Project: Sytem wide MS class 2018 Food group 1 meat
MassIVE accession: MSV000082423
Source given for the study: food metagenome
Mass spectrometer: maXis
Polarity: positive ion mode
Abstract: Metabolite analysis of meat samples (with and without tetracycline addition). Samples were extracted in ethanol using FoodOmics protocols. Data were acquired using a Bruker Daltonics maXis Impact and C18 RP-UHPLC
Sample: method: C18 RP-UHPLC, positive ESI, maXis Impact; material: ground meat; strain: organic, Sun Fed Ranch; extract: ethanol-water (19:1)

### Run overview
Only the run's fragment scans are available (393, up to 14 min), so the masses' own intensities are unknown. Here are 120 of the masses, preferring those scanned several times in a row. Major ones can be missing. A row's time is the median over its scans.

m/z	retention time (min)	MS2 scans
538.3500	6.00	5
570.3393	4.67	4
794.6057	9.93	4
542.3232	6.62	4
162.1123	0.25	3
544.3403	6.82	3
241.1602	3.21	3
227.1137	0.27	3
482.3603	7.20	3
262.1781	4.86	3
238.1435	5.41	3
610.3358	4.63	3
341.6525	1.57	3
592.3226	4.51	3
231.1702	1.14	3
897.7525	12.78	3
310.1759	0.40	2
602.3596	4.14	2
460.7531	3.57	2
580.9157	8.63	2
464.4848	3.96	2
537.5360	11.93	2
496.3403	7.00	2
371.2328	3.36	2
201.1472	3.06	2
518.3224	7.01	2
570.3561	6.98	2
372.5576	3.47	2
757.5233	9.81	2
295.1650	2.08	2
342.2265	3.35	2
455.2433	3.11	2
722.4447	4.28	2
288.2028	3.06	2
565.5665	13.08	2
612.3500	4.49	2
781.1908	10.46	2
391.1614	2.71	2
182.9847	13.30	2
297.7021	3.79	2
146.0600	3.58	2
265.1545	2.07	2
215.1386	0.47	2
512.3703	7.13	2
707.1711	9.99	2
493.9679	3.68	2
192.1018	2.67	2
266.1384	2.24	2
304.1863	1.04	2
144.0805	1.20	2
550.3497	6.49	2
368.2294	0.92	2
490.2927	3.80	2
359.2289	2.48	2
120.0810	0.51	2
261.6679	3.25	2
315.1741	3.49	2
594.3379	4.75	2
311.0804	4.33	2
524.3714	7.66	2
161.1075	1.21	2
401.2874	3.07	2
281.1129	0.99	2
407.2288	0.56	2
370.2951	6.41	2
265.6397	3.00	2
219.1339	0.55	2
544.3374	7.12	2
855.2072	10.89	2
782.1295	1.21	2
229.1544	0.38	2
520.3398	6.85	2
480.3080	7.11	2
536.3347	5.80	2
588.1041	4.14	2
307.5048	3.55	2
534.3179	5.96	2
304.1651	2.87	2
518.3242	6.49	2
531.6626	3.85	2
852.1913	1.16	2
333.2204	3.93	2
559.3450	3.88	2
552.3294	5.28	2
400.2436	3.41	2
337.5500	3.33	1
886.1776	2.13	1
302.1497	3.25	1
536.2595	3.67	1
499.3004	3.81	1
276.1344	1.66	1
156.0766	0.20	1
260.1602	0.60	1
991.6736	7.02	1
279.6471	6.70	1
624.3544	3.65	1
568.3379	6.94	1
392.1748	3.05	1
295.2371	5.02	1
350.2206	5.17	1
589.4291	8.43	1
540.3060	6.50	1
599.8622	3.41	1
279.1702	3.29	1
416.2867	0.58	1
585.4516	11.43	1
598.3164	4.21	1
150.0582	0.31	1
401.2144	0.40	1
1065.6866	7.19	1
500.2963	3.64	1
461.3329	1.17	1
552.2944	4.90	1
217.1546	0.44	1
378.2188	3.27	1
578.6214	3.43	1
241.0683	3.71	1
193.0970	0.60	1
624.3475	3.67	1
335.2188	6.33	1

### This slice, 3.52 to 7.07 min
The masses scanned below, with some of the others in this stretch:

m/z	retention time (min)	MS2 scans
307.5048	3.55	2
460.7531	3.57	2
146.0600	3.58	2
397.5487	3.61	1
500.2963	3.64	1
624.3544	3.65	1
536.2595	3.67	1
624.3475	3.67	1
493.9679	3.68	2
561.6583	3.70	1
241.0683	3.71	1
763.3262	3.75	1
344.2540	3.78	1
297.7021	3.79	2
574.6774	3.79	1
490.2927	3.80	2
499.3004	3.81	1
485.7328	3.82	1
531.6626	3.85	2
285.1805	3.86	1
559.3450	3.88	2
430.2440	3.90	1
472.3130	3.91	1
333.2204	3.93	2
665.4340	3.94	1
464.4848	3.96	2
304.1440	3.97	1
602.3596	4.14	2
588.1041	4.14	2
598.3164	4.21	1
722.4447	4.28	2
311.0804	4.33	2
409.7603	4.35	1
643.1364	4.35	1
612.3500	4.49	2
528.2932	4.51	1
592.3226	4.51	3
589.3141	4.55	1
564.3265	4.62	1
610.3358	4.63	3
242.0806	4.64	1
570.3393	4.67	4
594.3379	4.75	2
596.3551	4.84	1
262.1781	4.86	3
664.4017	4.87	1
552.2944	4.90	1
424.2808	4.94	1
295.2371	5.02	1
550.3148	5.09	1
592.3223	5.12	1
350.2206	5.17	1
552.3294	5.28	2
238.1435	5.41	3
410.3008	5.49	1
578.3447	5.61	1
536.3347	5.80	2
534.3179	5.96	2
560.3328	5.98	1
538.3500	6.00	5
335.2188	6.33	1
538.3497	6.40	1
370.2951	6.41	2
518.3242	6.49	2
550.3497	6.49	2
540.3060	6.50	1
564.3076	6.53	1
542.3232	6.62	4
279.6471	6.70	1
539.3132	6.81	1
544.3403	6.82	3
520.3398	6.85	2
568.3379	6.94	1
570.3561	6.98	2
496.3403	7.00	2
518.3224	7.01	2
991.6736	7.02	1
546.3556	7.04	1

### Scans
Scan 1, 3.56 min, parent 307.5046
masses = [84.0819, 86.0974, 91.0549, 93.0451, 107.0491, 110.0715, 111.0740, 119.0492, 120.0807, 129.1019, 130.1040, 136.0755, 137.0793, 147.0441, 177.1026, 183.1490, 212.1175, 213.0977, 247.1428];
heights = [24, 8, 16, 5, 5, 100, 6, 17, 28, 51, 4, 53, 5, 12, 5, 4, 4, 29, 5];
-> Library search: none. No formula scored well. Low-mass fragments fit 91.0549 C7H7+, 86.0974 C5H12N+. Often a marker: 91.0549 (benzyl or tropylium); isomers are possible.

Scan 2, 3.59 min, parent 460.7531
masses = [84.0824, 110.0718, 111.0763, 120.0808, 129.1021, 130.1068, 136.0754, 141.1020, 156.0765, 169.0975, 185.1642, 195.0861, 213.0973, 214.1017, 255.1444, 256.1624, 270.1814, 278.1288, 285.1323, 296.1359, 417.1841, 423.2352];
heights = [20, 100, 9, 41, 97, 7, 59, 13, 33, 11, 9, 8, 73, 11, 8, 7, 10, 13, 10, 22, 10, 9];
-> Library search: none. No formula scored well. Low-mass fragments fit 156.0765 C6H10N3O2+, 120.0808 C8H10N+. Often a marker: 120.0808 (phenylalanine immonium); isomers are possible.

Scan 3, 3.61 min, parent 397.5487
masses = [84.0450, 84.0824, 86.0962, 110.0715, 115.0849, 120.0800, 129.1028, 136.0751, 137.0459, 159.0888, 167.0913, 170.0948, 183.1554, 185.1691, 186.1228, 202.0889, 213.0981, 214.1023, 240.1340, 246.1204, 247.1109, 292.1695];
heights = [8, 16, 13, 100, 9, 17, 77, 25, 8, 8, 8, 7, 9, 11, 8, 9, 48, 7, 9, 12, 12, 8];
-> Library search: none. No formula scored well. Low-mass fragments fit 129.1028 C6H13N2O+, 110.0715 C5H8N3+, 86.0962 C5H12N+, 84.0450 C4H6NO+. Often a marker: 110.0715 (histidine immonium); isomers are possible.

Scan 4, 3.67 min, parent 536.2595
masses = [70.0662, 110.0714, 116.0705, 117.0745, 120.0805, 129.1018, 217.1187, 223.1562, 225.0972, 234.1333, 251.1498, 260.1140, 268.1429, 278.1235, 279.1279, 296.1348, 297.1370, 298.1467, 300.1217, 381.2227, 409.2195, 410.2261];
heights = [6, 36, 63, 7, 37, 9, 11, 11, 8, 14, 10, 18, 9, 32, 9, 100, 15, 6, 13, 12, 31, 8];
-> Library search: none. Formula candidates: C26H38N3O9+ 0.09. Low-mass fragments fit 120.0805 C8H10N+, 116.0705 C5H10NO2+, 110.0714 C5H8N3+. Often a marker: 120.0805 (phenylalanine immonium), 110.0714 (histidine immonium); isomers are possible.

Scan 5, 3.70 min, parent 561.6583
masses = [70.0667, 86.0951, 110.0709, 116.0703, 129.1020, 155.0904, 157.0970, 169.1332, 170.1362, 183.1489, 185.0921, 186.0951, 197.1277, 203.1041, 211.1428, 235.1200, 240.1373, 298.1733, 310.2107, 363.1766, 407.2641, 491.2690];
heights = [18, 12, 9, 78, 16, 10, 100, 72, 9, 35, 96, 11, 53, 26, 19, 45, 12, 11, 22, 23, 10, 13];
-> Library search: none. No formula scored well. Low-mass fragments fit 116.0703 C5H10NO2+, 110.0709 C5H8N3+.

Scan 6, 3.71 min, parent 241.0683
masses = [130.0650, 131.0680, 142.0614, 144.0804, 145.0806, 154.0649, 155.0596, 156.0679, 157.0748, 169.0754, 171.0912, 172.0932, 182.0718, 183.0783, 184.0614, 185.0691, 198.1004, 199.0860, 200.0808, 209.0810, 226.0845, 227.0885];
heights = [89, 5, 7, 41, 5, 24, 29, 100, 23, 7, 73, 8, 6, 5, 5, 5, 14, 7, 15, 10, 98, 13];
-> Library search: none. No formula scored well. Low-mass fragments fit 142.0614 C5H8N3O2+.

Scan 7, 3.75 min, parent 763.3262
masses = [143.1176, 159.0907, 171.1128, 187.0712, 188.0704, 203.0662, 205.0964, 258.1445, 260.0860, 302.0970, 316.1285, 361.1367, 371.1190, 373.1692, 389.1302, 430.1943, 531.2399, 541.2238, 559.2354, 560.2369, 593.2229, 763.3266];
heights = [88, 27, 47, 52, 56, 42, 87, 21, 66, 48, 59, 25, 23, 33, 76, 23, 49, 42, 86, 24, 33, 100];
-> Ion formula probably C33H47N8O13+.
Peak formulas, by exact mass:
  143.1176 = C7H15N2O+
  171.1128 = C8H15N2O2+
  187.0712 = C7H11N2O4+
  188.0704 = C11H10NO2+
  203.0662 = C7H11N2O5+
  205.0964 = C9H11N5O+•
  258.1445 = C11H20N3O4+
  302.0970 = C23H12N+
  763.3266 = C33H47N8O13+ precursor

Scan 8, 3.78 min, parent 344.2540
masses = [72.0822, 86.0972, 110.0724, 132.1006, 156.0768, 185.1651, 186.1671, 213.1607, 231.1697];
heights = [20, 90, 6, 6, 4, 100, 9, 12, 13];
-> Likely formula C17H33N3O4 ([M+H]+, ion C17H34N3O4+).
Peak formulas, by exact mass:
  86.0972 = C5H12N+
  110.0724 = C5H8N3+
  156.0768 = C6H10N3O2+ (C11H24O2 lost)
  185.1651 = C10H21N2O+ (C7H13NO3 lost)
  213.1607 = C11H21N2O2+ (C6H13NO2 lost)
  231.1697 = C11H23N2O3+ (C6H11NO lost)
Ranked candidates for C17H33N3O4 [M+H]+:
  0.06 Val-Ile-Ile, CCC(C)C(NC(=O)C(NC(=O)C(N)C(C)C)C(C)CC)C(=O)O
  0.04 Val-Ile-Leu, CCC(C)C(NC(=O)C(N)C(C)C)C(=O)NC(CC(C)C)C(=O)O
  0.03 Val-Leu-Ile, CCC(C)C(NC(=O)C(CC(C)C)NC(=O)C(N)C(C)C)C(=O)O
  0.87 something else

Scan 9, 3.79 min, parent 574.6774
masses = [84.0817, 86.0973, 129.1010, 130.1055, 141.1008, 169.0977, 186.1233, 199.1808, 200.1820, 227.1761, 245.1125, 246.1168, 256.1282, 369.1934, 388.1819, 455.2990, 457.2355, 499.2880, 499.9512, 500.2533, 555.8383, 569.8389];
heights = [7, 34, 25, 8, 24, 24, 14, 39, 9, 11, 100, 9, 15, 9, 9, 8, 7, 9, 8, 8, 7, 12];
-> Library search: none. No formula scored well. Low-mass fragments fit 169.0977 C8H13N2O2+, 86.0973 C5H12N+, 84.0817 C5H10N+.

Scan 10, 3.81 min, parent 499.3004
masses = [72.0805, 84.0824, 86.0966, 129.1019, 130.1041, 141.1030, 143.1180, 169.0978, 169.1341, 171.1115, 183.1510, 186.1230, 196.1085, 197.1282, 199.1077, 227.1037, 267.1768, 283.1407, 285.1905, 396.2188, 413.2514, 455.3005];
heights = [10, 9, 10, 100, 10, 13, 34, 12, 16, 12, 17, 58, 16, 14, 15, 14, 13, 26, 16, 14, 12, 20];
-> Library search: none. No formula scored well. Low-mass fragments fit 169.1341 C9H17N2O+, 169.0978 C8H13N2O2+, 141.1030 C7H13N2O+, 86.0966 C5H12N+, 72.0805 C4H10N+.

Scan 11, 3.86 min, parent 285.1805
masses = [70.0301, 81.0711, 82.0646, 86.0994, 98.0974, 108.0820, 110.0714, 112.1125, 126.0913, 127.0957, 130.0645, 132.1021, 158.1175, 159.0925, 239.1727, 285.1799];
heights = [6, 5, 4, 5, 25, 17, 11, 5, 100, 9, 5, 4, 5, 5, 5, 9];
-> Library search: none. Formula candidates: C14H25N2O4+ 0.82. If right, neutral C14H24N2O4, [M+H]+. If C14H25N2O4+: peaks explained: 158.1175 C8H16NO2+, 132.1021 C6H14NO2+, 130.0645 C9H8N+, 126.0913 C7H12NO+, 112.1125 C7H14N+, 108.0820 C7H10N+, 98.0974 C6H12N+, 82.0646 C5H8N+.

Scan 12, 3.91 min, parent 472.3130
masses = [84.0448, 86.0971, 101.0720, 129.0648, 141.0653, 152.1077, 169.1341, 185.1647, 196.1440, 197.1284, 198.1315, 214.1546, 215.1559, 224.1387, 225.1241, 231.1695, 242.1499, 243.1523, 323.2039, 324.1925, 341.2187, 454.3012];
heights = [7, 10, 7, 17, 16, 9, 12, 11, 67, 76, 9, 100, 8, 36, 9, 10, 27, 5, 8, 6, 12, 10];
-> Likely formula C22H41N5O6 ([M+H]+, ion C22H42N5O6+).
Peak formulas, by exact mass:
  84.0448 = C4H6NO+
  86.0971 = C5H12N+
  101.0720 = C4H9N2O+
  141.0653 = C6H9N2O2+
  152.1077 = C9H14NO+
  169.1341 = C9H17N2O+
  185.1647 = C10H21N2O+
  196.1440 = C10H18N3O+
  197.1284 = C10H17N2O2+
  214.1546 = C10H20N3O2+
  225.1241 = C11H17N2O3+
  242.1499 = C11H20N3O3+
  324.1925 = C16H26N3O4+ (C6H16N2O2 lost)
  341.2187 = C16H29N4O4+ (C6H13NO2 lost)
  454.3012 = C22H40N5O5+ (H2O lost)

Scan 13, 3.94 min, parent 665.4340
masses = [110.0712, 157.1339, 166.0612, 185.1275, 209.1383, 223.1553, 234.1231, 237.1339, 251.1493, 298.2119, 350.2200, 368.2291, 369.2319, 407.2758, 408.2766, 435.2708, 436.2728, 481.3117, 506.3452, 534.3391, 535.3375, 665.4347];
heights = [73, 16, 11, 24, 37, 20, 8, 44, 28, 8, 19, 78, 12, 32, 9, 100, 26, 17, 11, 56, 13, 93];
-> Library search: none. No formula scored well. Low-mass fragments fit 157.1339 C8H17N2O+, 110.0712 C5H8N3+. Often a marker: 110.0712 (histidine immonium); isomers are possible.

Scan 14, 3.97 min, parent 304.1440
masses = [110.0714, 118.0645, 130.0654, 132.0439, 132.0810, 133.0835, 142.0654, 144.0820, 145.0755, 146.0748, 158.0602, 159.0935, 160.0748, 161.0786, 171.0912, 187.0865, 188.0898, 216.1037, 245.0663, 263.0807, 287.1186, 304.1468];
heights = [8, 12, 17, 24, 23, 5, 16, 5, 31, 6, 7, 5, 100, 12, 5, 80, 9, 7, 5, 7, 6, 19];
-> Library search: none. No formula scored well. Low-mass fragments fit 171.0912 C11H11N2+, 142.0654 C10H8N+, 132.0810 C9H10N+, 130.0654 C9H8N+, 110.0714 C5H8N3+. Often a marker: 130.0654 (indole methylene); isomers are possible.

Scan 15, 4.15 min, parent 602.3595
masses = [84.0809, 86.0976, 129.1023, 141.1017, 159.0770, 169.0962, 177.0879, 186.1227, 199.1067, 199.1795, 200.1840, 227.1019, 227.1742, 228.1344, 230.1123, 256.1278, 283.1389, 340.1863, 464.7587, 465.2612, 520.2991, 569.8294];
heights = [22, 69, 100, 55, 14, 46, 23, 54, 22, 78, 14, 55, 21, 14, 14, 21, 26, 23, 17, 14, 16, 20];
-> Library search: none. No formula scored well. Low-mass fragments fit 159.0770 C6H11N2O3+, 84.0809 C5H10N+. Often a marker: 84.0809 (lysine or pipecolate immonium); isomers are possible.

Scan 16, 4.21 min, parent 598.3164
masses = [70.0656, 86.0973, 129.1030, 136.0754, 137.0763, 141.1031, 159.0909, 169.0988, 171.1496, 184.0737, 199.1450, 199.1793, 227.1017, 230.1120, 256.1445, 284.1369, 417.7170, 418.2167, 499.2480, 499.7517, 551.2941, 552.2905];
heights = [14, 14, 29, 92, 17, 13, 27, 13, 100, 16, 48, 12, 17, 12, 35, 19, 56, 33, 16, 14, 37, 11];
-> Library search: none. No formula scored well. Low-mass fragments fit 171.1496 C9H19N2O+, 141.1031 C7H13N2O+, 129.1030 C6H13N2O+, 86.0973 C5H12N+, 70.0656 C4H8N+.

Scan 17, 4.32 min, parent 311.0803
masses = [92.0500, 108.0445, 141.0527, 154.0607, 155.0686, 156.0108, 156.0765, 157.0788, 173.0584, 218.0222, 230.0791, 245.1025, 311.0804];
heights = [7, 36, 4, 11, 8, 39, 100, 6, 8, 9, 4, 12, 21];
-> Likely Sulfadimethoxine, COc1cc(NS(=O)(=O)c2ccc(N)cc2)nc(OC)n1 (C12H14N4O4S, [M+H]+).
Peak formulas, by exact mass:
  92.0500 = C6H6N+
  108.0445 = C6H6NO+
  154.0607 = C6H8N3O2+ (C6H7NO2S lost)
  156.0765 = C6H10N3O2+ (C6H5NO2S lost)
  311.0804 = C12H15N4O4S+ precursor
Ranked candidates for C12H14N4O4S [M+H]+:
  0.79 Sulfadimethoxine, COc1cc(NS(=O)(=O)c2ccc(N)cc2)nc(OC)n1
  0.09 sulphamoprine, COc1cc(OC)nc(NS(=O)(=O)c2ccc(N)cc2)n1
  0.05 Sulfadoxine, COc1ncnc(NS(=O)(=O)c2ccc(N)cc2)c1OC
  0.07 something else

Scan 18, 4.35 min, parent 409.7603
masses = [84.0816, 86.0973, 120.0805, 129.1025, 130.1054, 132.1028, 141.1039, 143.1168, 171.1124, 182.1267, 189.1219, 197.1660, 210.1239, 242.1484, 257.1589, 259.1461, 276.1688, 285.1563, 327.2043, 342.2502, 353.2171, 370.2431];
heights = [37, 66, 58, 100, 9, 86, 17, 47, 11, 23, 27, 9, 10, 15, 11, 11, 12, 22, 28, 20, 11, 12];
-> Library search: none. No formula scored well. Low-mass fragments fit 132.1028 C6H14NO2+, 129.1025 C6H13N2O+, 120.0805 C8H10N+, 86.0973 C5H12N+, 84.0816 C5H10N+. Often a marker: 120.0805 (phenylalanine immonium), 84.0816 (lysine or pipecolate immonium); isomers are possible.

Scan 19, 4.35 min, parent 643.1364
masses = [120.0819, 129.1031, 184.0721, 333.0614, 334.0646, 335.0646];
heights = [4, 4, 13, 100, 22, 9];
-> Comes out with scan 17, and the two masses fit one molecule, C12H14N4O4S, as [M+H]+ there and [2M+Na]+ here. The ion is then C24H28N8NaO8S2+.
Peak formulas, by exact mass:
  120.0819 = C8H10N+
  129.1031 = C6H13N2O+

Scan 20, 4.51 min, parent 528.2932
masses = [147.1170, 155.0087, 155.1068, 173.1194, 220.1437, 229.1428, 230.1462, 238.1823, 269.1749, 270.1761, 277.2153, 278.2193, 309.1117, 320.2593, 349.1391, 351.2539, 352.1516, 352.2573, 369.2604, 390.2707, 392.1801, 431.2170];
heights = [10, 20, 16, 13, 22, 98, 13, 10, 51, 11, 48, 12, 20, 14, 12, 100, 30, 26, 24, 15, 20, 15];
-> Ion formula probably C23H47NO10P+.
Peak formulas, by exact mass:
  147.1170 = C11H15+
  155.1068 = C9H15O2+
  173.1194 = C12H15N+•
  229.1428 = C12H21O4+
  269.1749 = C15H25O4+
  309.1117 = C12H22O7P+
  320.2593 = C20H34NO2+
  351.2539 = C21H35O4+
  352.1516 = C14H27NO7P+ (C9H20O3 lost)

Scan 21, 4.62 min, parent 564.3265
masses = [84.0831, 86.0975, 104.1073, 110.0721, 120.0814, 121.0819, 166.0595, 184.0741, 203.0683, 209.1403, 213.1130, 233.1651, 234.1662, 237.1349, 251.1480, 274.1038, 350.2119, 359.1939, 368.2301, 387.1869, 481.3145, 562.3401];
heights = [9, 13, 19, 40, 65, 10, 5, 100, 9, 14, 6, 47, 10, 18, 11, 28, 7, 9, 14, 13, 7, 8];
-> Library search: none. No formula scored well. Low-mass fragments fit 120.0814 C8H10N+, 104.1073 C5H14NO+, 86.0975 C5H12N+. Often a marker: 120.0814 (phenylalanine immonium), 104.1073 (choline); isomers are possible.

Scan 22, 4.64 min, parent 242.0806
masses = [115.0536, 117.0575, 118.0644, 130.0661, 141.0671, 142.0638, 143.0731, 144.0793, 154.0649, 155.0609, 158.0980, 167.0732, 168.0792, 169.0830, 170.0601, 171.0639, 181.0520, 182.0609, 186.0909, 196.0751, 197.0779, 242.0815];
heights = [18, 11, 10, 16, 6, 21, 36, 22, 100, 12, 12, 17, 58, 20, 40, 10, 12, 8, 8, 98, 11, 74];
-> Likely formula C14H11NO3 ([M+H]+, ion C14H12NO3+).

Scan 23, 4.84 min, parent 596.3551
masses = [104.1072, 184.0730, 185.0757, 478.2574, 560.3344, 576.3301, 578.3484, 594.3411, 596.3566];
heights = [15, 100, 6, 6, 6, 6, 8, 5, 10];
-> Likely the lipid PC 20:1;O2 (C28H54NO10P, [M+H]+).
Peak formulas, by exact mass:
  104.1072 = C5H14NO+
  184.0730 = C5H15NO4P+
  478.2574 = C22H41NO8P+ (C6H14O2 lost)
  560.3344 = C28H51NO8P+ (2 H2O lost)
  578.3484 = C28H53NO9P+ (H2O lost)
  596.3566 = C28H55NO10P+ precursor

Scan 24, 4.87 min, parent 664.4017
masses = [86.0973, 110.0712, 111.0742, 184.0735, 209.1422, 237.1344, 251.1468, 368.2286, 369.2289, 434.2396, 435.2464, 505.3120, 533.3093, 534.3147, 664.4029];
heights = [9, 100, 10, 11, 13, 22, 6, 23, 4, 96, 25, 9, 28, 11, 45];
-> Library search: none. No formula scored well. Low-mass fragments fit 110.0712 C5H8N3+, 86.0973 C5H12N+. Often a marker: 110.0712 (histidine immonium); isomers are possible.

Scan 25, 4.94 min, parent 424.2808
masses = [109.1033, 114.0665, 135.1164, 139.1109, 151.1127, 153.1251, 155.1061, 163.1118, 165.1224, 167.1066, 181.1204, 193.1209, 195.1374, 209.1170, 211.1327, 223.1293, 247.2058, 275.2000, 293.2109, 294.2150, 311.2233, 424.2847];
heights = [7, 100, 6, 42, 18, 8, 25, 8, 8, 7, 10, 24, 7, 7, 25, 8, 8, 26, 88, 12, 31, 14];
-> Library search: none. Formula candidates: C22H38N3O5+ 0.38. Low-mass fragments fit 151.1127 C10H15O+, 135.1164 C10H15+, 114.0665 C4H8N3O+.

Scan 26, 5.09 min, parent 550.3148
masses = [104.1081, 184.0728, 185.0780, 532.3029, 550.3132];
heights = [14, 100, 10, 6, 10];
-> Likely formula C26H48NO9P ([M+H]+, ion C26H49NO9P+). Class: Glycerophospholipids.
Peak formulas, by exact mass:
  104.1081 = C5H14NO+
  184.0728 = C5H15NO4P+
  532.3029 = C26H47NO8P+ (H2O lost)
  550.3132 = C26H49NO9P+ precursor

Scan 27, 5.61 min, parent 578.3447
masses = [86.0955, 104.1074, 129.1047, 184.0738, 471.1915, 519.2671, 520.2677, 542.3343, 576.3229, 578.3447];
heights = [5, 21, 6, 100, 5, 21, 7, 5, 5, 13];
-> Ion formula probably C28H53NO9P+. This spectrum alone may not be enough to confirm it.
Peak formulas, by exact mass:
  104.1074 = C5H14NO+
  184.0738 = C5H15NO4P+
  578.3447 = C28H53NO9P+ precursor

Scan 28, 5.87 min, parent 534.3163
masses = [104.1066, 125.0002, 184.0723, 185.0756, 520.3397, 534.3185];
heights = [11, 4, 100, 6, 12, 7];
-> Ion formula C26H49NO8P+; adduct and structure open. A better scan would help confirm this.

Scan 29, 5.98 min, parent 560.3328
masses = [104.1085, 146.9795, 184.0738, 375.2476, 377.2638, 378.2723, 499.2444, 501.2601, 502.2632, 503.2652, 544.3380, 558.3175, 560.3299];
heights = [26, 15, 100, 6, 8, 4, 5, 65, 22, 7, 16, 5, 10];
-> Ion formula C26H52NNaO8P+; adduct and structure open.
Peak formulas, by exact mass:
  501.2601 = C23H43NaO8P+ (C3H9N lost)
  560.3299 = C26H52NNaO8P+ precursor

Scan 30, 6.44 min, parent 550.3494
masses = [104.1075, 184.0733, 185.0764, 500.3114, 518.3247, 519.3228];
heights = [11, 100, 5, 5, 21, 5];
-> Likely the lipid PC 19:1 (C27H52NO8P, [M+H]+).
Peak formulas, by exact mass:
  104.1075 = C5H14NO+
  184.0733 = C5H15NO4P+
  518.3247 = C26H49NO7P+ (CH4O lost)

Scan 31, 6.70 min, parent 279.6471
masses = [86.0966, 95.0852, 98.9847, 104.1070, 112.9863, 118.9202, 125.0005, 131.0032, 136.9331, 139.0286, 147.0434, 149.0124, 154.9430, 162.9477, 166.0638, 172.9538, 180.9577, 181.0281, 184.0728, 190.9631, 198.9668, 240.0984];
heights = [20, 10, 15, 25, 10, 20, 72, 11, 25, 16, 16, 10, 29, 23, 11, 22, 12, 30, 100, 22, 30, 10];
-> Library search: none. No formula scored well.

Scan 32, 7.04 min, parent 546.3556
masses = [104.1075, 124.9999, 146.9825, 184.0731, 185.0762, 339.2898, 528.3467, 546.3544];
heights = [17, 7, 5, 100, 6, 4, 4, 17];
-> Likely the lipid LPC 20:3 (C28H52NO7P, [M+H]+).
Peak formulas, by exact mass:
  104.1075 = C5H14NO+
  124.9999 = C2H6O4P+
  184.0731 = C5H15NO4P+
  339.2898 = C21H39O3+
  528.3467 = C28H51NO6P+ (H2O lost)
  546.3544 = C28H53NO7P+ precursor

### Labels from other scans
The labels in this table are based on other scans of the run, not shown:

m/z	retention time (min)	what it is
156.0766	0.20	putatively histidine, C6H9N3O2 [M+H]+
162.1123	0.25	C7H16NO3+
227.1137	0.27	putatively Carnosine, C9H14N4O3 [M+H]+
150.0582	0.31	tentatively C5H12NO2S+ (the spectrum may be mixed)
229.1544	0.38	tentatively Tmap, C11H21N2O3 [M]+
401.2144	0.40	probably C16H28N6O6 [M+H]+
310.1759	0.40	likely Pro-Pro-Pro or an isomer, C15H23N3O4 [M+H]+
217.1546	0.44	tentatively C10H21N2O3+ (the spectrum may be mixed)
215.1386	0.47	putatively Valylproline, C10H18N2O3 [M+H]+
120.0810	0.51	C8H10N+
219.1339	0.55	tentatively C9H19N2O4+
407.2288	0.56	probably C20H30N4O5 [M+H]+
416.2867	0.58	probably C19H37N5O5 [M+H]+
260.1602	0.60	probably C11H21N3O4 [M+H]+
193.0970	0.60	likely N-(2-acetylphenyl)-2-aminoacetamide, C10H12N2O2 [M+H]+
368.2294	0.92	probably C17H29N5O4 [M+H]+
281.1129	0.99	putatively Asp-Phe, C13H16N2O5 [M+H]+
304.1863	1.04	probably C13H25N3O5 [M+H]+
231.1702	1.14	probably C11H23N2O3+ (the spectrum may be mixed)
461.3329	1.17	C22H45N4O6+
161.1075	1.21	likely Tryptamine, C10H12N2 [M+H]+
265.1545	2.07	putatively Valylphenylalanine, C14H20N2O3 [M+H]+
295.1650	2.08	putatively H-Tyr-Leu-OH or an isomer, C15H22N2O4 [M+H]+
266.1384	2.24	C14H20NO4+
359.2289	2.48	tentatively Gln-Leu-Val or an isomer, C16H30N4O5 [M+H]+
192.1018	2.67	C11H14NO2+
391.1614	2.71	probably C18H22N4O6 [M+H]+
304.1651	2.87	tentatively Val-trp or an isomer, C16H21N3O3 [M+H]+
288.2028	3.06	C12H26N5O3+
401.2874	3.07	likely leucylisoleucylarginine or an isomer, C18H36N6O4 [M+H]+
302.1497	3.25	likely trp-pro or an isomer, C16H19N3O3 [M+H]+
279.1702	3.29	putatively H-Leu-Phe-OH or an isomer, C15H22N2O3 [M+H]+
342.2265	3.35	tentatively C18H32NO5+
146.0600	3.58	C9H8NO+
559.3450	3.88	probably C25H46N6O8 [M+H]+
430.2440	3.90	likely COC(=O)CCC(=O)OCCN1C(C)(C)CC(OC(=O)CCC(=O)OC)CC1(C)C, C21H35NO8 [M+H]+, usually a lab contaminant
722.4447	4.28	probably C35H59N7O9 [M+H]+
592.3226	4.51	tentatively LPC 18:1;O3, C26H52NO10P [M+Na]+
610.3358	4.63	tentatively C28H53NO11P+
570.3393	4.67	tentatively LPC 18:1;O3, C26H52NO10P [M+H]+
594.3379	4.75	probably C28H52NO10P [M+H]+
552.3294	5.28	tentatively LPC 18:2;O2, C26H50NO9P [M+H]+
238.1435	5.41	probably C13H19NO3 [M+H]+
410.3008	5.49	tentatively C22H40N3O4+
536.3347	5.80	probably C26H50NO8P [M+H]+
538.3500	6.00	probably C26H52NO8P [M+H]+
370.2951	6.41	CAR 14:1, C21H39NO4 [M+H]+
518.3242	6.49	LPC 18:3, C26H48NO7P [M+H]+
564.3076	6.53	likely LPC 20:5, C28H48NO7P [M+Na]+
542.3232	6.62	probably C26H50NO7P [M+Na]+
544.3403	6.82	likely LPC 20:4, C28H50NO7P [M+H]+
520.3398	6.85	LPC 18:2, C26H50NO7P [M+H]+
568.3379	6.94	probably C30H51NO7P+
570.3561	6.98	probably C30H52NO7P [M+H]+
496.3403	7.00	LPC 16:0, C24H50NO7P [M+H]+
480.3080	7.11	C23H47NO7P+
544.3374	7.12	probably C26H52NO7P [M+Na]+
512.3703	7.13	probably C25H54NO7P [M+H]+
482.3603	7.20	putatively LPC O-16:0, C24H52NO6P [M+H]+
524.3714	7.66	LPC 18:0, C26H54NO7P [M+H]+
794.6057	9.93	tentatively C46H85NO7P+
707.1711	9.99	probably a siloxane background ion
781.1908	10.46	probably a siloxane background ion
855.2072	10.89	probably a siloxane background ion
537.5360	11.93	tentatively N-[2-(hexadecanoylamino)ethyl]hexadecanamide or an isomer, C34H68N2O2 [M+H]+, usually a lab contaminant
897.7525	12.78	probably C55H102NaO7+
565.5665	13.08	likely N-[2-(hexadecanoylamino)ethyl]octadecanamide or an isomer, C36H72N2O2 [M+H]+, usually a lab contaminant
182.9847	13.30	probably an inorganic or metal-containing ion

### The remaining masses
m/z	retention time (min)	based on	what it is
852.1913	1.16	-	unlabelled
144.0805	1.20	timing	probably [M+H-NH3]+ of the molecule that gives 161.1075 (likely Tryptamine)
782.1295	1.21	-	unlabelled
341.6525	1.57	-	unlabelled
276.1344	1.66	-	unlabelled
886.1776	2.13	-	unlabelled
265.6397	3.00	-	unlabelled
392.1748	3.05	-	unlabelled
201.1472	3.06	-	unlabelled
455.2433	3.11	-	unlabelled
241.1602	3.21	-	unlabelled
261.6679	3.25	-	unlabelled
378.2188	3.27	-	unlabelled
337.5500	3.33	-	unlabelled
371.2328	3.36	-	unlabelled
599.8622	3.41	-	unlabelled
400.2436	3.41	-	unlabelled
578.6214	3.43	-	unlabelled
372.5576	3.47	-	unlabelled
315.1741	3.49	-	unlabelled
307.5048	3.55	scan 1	unlabelled
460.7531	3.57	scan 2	unlabelled
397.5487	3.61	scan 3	unlabelled
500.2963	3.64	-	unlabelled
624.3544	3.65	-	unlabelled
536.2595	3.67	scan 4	unlabelled
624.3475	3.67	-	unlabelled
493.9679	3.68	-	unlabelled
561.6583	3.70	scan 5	unlabelled
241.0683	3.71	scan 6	unlabelled
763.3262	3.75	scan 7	tentatively C33H47N8O13+
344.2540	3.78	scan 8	probably C17H33N3O4 [M+H]+
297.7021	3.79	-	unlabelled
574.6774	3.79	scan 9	unlabelled
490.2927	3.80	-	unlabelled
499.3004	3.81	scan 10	unlabelled
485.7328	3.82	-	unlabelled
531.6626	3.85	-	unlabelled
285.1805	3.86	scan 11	unlabelled
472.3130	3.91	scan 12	probably C22H41N5O6 [M+H]+
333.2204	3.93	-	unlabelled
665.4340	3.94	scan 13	unlabelled
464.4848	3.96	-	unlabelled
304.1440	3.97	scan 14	unlabelled
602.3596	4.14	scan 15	unlabelled
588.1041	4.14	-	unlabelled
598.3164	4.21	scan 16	unlabelled
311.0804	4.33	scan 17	likely Sulfadimethoxine, C12H14N4O4S [M+H]+, often an added standard
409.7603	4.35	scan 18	unlabelled
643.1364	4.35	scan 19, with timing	probably [2M+Na]+ of the molecule that gives 311.0804 (likely Sulfadimethoxine), often an added standard
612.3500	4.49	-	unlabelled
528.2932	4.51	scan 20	tentatively C23H47NO10P+
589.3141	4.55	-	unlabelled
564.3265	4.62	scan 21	unlabelled
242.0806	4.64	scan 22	probably C14H11NO3 [M+H]+
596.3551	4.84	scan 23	likely PC 20:1;O2, C28H54NO10P [M+H]+
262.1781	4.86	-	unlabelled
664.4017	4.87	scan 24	unlabelled
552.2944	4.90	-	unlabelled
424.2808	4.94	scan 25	unlabelled
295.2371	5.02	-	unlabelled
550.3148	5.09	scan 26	probably C26H48NO9P [M+H]+
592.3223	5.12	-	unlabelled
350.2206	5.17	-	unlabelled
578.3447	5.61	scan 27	tentatively C28H53NO9P+
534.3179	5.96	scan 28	probably C26H49NO8P+
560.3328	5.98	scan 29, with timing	probably [M+Na]+ of the molecule that gives 538.3500 (C26H52NO8P)
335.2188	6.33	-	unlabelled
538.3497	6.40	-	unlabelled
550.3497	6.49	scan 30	likely PC 19:1, C27H52NO8P [M+H]+
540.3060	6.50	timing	probably [M+Na]+ of the molecule that gives 518.3242 (LPC 18:3)
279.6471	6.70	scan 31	unlabelled
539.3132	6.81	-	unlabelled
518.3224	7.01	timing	probably [M+Na]+ of the molecule that gives 496.3403 (LPC 16:0)
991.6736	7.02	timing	probably [2M+H]+ of the molecule that gives 496.3403 (LPC 16:0)
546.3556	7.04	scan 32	likely LPC 20:3, C28H52NO7P [M+H]+
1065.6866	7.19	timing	probably [2M+Na]+ of the molecule that gives 544.3374 (C26H52NO7P)
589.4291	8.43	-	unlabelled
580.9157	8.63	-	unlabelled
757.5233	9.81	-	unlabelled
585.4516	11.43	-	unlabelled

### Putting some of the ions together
- At 1.21 min, 2 masses probably come from one molecule, likely Tryptamine (C10H12N2): 161.1075 [M+H]+ and 144.0805 [M+H-NH3]+.
- At 4.33 min, 2 masses probably come from one molecule, likely Sulfadimethoxine (C12H14N4O4S), often an added standard: 311.0804 [M+H]+ and 643.1364 [2M+Na]+.
- At 6.00 min, 2 masses probably come from one molecule, C26H52NO8P: 538.3500 [M+H]+ and 560.3328 [M+Na]+.
- At 6.49 min, 2 masses probably come from one molecule, LPC 18:3 (C26H48NO7P): 518.3242 [M+H]+ and 540.3060 [M+Na]+.
- At 7.00 min, 3 masses probably come from one molecule, LPC 16:0 (C24H50NO7P): 496.3403 [M+H]+, 518.3224 [M+Na]+ and 991.6736 [2M+H]+.
- At 7.12 min, 2 masses probably come from one molecule, C26H52NO7P: 544.3374 [M+Na]+ and 1065.6866 [2M+Na]+.